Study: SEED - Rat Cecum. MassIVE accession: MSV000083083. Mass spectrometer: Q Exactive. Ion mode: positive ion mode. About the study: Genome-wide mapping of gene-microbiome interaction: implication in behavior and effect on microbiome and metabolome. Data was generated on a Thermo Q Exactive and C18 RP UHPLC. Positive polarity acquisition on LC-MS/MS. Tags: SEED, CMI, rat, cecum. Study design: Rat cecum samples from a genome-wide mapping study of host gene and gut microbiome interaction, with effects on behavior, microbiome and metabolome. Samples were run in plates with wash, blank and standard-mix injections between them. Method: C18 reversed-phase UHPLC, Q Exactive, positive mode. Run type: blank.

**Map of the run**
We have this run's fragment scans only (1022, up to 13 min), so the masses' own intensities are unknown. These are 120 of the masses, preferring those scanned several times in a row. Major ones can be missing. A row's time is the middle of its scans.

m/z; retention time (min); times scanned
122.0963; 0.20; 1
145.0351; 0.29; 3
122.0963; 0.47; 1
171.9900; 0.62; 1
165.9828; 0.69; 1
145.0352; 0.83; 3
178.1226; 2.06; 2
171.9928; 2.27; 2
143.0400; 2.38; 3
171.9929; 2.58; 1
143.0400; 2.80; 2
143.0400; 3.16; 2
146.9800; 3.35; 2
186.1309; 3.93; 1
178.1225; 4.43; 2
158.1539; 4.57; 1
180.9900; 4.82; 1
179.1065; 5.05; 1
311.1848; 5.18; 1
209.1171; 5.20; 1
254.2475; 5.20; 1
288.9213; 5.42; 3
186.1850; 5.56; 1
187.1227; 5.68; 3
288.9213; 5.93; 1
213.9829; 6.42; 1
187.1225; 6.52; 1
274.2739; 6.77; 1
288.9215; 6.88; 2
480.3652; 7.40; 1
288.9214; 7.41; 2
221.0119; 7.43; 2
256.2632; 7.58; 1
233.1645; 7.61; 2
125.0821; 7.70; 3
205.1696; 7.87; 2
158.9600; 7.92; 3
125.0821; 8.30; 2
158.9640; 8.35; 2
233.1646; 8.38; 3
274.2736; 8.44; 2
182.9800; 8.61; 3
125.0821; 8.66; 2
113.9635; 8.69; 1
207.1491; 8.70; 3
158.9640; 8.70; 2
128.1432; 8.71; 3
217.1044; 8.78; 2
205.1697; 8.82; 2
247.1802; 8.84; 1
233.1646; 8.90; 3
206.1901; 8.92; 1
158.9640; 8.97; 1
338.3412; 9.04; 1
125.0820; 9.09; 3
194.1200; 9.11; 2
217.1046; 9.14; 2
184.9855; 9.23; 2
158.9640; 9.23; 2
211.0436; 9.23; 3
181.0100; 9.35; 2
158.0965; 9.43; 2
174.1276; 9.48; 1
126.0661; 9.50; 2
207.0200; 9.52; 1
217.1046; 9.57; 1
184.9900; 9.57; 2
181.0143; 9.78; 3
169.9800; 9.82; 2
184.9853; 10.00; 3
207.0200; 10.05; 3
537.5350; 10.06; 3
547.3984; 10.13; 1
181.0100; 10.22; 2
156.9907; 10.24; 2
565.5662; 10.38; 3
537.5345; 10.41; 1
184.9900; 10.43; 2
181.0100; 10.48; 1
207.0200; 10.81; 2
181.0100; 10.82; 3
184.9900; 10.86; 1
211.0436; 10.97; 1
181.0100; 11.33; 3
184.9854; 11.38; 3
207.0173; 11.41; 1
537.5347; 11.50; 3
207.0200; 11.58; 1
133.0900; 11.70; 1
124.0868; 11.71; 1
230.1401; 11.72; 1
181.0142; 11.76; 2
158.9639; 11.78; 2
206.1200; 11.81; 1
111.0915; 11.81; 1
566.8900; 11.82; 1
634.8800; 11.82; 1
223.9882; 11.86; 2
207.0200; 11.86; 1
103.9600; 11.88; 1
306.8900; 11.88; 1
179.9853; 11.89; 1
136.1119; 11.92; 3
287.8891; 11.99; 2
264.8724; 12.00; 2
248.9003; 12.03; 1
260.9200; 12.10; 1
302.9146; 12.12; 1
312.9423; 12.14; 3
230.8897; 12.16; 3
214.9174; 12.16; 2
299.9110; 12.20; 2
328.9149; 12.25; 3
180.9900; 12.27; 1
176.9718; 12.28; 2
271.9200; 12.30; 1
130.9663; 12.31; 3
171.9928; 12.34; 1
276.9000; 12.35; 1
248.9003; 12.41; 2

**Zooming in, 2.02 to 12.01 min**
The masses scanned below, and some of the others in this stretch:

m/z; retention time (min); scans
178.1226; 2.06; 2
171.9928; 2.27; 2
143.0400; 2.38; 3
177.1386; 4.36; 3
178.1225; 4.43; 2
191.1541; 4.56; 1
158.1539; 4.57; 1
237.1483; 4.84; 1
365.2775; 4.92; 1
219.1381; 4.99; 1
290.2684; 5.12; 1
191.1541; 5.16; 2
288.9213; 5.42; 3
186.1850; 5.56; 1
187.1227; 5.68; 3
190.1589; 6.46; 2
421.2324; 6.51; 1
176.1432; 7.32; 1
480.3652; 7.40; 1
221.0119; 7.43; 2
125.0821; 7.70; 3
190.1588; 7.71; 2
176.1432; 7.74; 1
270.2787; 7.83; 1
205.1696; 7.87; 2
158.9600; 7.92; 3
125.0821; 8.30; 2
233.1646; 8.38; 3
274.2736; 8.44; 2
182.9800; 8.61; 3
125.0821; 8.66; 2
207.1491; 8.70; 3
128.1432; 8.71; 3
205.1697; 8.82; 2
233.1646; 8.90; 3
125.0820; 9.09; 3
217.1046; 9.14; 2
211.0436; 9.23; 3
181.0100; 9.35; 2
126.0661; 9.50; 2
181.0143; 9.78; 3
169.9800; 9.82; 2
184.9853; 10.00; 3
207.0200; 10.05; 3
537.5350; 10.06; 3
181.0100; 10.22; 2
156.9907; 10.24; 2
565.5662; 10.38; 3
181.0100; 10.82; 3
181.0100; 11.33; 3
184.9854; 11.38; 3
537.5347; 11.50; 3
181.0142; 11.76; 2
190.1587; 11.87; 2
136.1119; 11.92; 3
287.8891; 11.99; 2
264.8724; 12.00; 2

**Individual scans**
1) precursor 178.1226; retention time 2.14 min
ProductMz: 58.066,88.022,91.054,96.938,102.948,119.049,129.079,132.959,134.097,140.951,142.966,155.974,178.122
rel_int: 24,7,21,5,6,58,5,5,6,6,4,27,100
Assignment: The ion is C11H16NO+. Estimated probability 1.00.
Fragment ions:
  178.122: precursor
  134.097: C9H12N+
  119.049: C8H7O+
  91.054: C7H7+
  58.066: C3H8N+
Structure candidates for C11H16NO [M]+, most likely first:
  trimethyl(phenacyl)azanium, C[N+](C)(C)CC(=O)c1ccccc1: 0.23
  (3-formylphenyl)methyl-trimethylazanium, C[N+](C)(C)Cc1cccc(C=O)c1: 0.18
  (2-formylphenyl)methyl-trimethylazanium, C[N+](C)(C)Cc1ccccc1C=O: 0.17
  (4-formylphenyl)methyl-trimethylazanium, C[N+](C)(C)Cc1ccc(C=O)cc1: 0.04
  not listed: 0.38

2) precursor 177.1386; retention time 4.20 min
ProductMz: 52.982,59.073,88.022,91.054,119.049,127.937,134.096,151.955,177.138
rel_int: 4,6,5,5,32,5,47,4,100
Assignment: The ion is C11H17N2+. Estimated probability 1.00.
Fragment ions:
  177.138: precursor
  134.096: C9H12N+
  91.054: C7H7+
Structure candidates for C11H16N2 [M+H]+, most likely first:
  1-methyl-3-phenylpiperazine, CN1CCNC(c2ccccc2)C1: 0.15
  1-(3-Methylphenyl)piperazine, Cc1cccc(N2CCNCC2)c1: 0.10
  1-(4-methylphenyl)piperazine, Cc1ccc(N2CCNCC2)cc1: 0.03
  not listed: 0.72

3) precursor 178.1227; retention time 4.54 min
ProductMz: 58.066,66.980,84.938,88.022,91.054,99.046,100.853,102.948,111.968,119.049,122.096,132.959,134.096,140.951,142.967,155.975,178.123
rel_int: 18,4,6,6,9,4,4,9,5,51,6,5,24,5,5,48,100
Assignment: The ion is C11H16NO+. Estimated probability 1.00.
Fragment ions:
  178.123: precursor
  134.096: C9H12N+
  122.096: C8H12N+
  119.049: C8H7O+
  91.054: C7H7+
  58.066: C3H8N+
Structure candidates for C11H16NO [M]+, most likely first:
  trimethyl(phenacyl)azanium, C[N+](C)(C)CC(=O)c1ccccc1: 0.23
  (3-formylphenyl)methyl-trimethylazanium, C[N+](C)(C)Cc1cccc(C=O)c1: 0.18
  (2-formylphenyl)methyl-trimethylazanium, C[N+](C)(C)Cc1ccccc1C=O: 0.17
  (4-formylphenyl)methyl-trimethylazanium, C[N+](C)(C)Cc1ccc(C=O)cc1: 0.04
  not listed: 0.38

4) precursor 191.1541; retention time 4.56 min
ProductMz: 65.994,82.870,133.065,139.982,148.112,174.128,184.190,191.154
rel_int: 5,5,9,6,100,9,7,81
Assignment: Ion C12H19N2+, likely [M+H]+ of C12H18N2; structure open. Estimated probability 0.93.
Fragment ions:
  191.154: precursor
  174.128: C12H16N+
  148.112: C10H14N+

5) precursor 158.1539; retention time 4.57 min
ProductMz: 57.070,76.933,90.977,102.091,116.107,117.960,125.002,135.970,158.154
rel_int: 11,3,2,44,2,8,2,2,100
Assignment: Ion C9H20NO+, likely [M+H]+ of C9H19NO; structure open. Estimated probability 0.96.
Fragment ions:
  158.154: precursor
  116.107: C6H14NO+
  102.091: C5H12NO+
  57.070: C4H9+

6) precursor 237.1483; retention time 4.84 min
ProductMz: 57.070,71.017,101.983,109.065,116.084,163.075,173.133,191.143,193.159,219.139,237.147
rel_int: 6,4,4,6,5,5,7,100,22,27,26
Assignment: Ion C14H21O3+, likely [M+H]+ of C14H20O3; structure open. Estimated probability 0.94.
Fragment ions:
  237.147: precursor
  193.159: C13H21O+
  191.143: C13H19O+
  173.133: C13H17+
  163.075: C10H11O2+
  109.065: C7H9O+
  57.070: C4H9+

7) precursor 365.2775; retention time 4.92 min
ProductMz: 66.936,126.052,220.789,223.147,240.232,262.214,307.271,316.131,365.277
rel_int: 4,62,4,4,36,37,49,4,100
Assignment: Lauramidopropyl betaine, CCCCCCCCCCCC(=O)NCCC[N+](C)(C)CC(=O)[O-] or a close isomer (C19H38N2O3, [M+Na]+). Estimated probability 0.94. Class: Carboxylic acids and derivatives.
Fragment ions:
  365.277: precursor
  307.271: C17H36N2NaO+
  262.214: C15H29NNaO+
  240.232: C15H30NO+
  126.052: C4H9NNaO2+

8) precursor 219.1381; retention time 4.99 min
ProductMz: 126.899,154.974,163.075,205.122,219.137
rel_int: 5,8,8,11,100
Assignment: The ion is C14H19O2+. Estimated probability 0.94.
Fragment ions:
  219.137: precursor
  205.122: C13H17O2+
  163.075: C10H11O2+
Structure candidates, most likely first:
  spiro[1,3-dihydroindene-2,1'-cyclohexane]-4,7-diol, Oc1ccc(O)c2c1CC1(CCCCC1)C2 as [M+H]+: 0.15
  2-methoxy-2,5,7,8-tetramethyl-3,4-dihydrochromen-6-ol, COC1(C)CCc2c(C)c(O)c(C)c(C)c2O1 as [M+H-H2O]+: 0.03
  2,2,7-trimethyl-5,8-dimethylidene-3,4-dihydrochromen-6-ol, C=c1c(O)c(C)c(=C)c2c1CCC(C)(C)O2 as [M+H]+: 0.03
  not listed: 0.79

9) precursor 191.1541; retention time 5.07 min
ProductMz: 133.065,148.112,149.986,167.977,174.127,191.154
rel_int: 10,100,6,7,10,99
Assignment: Ion C12H19N2+, likely [M+H]+ of C12H18N2; structure open. Estimated probability 0.93.
Fragment ions:
  191.154: precursor
  174.127: C12H16N+
  148.112: C10H14N+

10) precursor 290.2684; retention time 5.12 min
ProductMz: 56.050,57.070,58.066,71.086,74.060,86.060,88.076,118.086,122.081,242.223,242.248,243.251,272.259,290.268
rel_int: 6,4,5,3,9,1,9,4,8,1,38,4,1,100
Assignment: The ion is C16H36NO3+. Estimated probability 0.99. Class: Organonitrogen compounds.
Fragment ions:
  290.268: precursor
  242.248: C15H32NO+
  122.081: C4H12NO3+
  118.086: C5H12NO2+
  88.076: C4H10NO+
  74.060: C3H8NO+
  71.086: C5H11+
  58.066: C3H8N+
  57.070: C4H9+
  56.050: C3H6N+

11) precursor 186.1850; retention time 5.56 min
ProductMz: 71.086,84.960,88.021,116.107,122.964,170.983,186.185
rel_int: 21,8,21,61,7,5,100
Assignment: Ion C11H24NO+, likely [M+H]+ of C11H23NO; structure open. Estimated probability 0.99.
Fragment ions:
  186.185: precursor
  116.107: C6H14NO+
  71.086: C5H11+
Structure candidates for C11H23NO [M+H]+, most likely first:
  CCC(C)CNC(=O)C(C)C(C)C (in silico): 0.12
  N-[(2S)-2-methylbutyl]hexanamide, CCCCCC(=O)NCC(C)CC: 0.08
  3-methyl-N-(2-methylbutyl)pentanamide, CCC(C)CNC(=O)CC(C)CC: 0.08
  N-pentylhexanamide, CCCCCNC(=O)CCCCC: 0.07
  not listed: 0.65

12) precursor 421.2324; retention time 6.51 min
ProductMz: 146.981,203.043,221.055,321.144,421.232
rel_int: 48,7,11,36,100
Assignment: Ion C18H39NaO7P+, likely [M+Na]+ of C18H39O7P; structure open. Estimated probability 1.00. Class: Organic phosphoric acids and derivatives.
Fragment ions:
  421.232: precursor
  321.144: C12H27NaO6P+
  221.055: C6H15NaO5P+
  203.043: C6H13NaO4P+
  146.981: C2H5NaO4P+
Structure candidates for C18H39O7P [M+Na]+, most likely first:
  Tri(butoxyethyl)phosphate, CCCCOCCOP(=O)(OCCOCCCC)OCCOCCCC: 0.17
  not listed: 0.83

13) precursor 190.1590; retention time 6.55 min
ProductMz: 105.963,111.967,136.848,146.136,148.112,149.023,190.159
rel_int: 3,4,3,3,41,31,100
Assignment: The ion is C13H20N+. Estimated probability 0.92.
Fragment ions:
  190.159: precursor
  148.112: C10H14N+

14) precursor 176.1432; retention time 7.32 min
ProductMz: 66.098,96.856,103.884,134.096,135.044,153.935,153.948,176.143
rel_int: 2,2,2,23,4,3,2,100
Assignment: The ion is C12H18N+. Estimated probability 0.99.
Fragment ions:
  176.143: precursor
  134.096: C9H12N+

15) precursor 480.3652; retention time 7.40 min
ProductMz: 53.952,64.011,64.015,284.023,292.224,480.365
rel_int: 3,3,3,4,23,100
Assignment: The ion is C26H51NNaO5+. Estimated probability 0.93.
Fragment ions:
  480.365: precursor
  292.224: C16H31NNaO2+
  64.015: C2H3NNa+

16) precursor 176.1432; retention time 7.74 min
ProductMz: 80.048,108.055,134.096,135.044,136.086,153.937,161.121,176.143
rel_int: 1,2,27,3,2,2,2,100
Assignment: The ion is C12H18N+. Estimated probability 1.00.
Fragment ions:
  176.143: precursor
  134.096: C9H12N+

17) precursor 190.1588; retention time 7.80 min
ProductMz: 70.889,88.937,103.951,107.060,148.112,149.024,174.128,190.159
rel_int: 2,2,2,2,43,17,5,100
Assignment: The ion is C13H20N+. Estimated probability 1.00.
Fragment ions:
  190.159: precursor
  174.128: C12H16N+
  148.112: C10H14N+

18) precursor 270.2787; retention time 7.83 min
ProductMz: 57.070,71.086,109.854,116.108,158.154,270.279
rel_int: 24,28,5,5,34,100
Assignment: Ion C17H36NO+, likely [M+H]+ of C17H35NO; structure open. Estimated probability 0.97.
Fragment ions:
  270.279: precursor
  158.154: C9H20NO+
  116.108: C6H14NO+
  71.086: C5H11+
  57.070: C4H9+
Structure candidates for C17H35NO [M+H]+, most likely first:
  N,N-bis(2-ethylhexyl)formamide, CCCCC(CC)CN(C=O)CC(CC)CCCC: 0.28
  N,N-dioctylformamide, CCCCCCCCN(C=O)CCCCCCCC: 0.06
  N-octylnonanamide, CCCCCCCCNC(=O)CCCCCCCC: 0.04
  not listed: 0.62

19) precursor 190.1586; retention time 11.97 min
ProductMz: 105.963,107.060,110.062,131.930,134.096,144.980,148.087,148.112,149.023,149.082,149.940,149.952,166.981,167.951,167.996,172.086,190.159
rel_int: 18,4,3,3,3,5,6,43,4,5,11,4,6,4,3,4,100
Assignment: Tentative composition C13H20N+.

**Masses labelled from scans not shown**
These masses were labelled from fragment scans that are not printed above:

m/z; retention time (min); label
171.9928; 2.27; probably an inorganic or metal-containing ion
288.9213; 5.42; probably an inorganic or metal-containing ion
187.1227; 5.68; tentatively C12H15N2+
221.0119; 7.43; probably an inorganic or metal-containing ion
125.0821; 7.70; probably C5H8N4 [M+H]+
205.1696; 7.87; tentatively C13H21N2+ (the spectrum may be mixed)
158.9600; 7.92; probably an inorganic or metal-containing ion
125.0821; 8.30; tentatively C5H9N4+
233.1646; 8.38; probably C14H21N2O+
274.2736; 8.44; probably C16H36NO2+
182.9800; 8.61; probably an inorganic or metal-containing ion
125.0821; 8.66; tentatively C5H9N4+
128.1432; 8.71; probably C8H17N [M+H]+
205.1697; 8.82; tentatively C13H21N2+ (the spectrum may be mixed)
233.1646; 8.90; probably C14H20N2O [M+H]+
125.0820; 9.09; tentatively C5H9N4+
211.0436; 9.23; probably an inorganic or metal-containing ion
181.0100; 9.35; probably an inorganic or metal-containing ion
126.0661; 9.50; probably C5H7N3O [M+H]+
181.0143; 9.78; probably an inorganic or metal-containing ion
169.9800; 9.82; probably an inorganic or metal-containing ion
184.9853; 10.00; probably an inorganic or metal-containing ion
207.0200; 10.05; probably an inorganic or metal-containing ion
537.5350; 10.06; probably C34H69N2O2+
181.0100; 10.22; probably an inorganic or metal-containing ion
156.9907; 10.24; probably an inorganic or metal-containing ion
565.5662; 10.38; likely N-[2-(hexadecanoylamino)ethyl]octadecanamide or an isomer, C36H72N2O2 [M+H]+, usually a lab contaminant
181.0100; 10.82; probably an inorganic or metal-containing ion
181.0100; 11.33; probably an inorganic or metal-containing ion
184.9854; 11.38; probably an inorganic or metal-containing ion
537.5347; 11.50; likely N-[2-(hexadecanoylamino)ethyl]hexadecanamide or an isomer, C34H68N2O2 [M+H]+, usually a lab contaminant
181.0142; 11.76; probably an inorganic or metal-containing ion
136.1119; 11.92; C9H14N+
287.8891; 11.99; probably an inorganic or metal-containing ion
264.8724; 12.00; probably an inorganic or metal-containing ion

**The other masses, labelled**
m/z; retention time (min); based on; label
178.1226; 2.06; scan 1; C11H16NO+
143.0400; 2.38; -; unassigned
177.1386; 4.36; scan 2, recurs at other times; C11H17N2+ (perhaps background, or a peak's tail)
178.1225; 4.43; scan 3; C11H16NO+
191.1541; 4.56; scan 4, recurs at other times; probably C12H18N2 [M+H]+ (perhaps background, or a peak's tail)
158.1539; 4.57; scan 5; probably C9H19NO [M+H]+
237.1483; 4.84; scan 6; probably C14H20O3 [M+H]+
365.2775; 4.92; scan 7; Lauramidopropyl betaine or an isomer, C19H38N2O3 [M+Na]+, usually a lab contaminant
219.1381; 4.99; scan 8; C14H19O2+
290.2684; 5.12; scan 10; C16H36NO3+
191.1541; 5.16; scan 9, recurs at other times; probably C12H18N2 [M+H]+ (perhaps background, or a peak's tail)
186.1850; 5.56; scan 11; probably C11H23NO [M+H]+
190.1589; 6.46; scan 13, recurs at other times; C13H20N+ (perhaps background, or a peak's tail)
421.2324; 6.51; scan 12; probably C18H39O7P [M+Na]+
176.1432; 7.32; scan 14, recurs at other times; C12H18N+ (perhaps background, or a peak's tail)
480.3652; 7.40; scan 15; C26H51NNaO5+
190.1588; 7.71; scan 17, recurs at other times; C13H20N+ (perhaps background, or a peak's tail)
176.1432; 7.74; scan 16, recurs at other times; C12H18N+ (perhaps background, or a peak's tail)
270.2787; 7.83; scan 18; probably C17H35NO [M+H]+
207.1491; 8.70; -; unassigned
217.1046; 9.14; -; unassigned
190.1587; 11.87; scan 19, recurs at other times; tentatively C13H20N+ (perhaps background, or a peak's tail)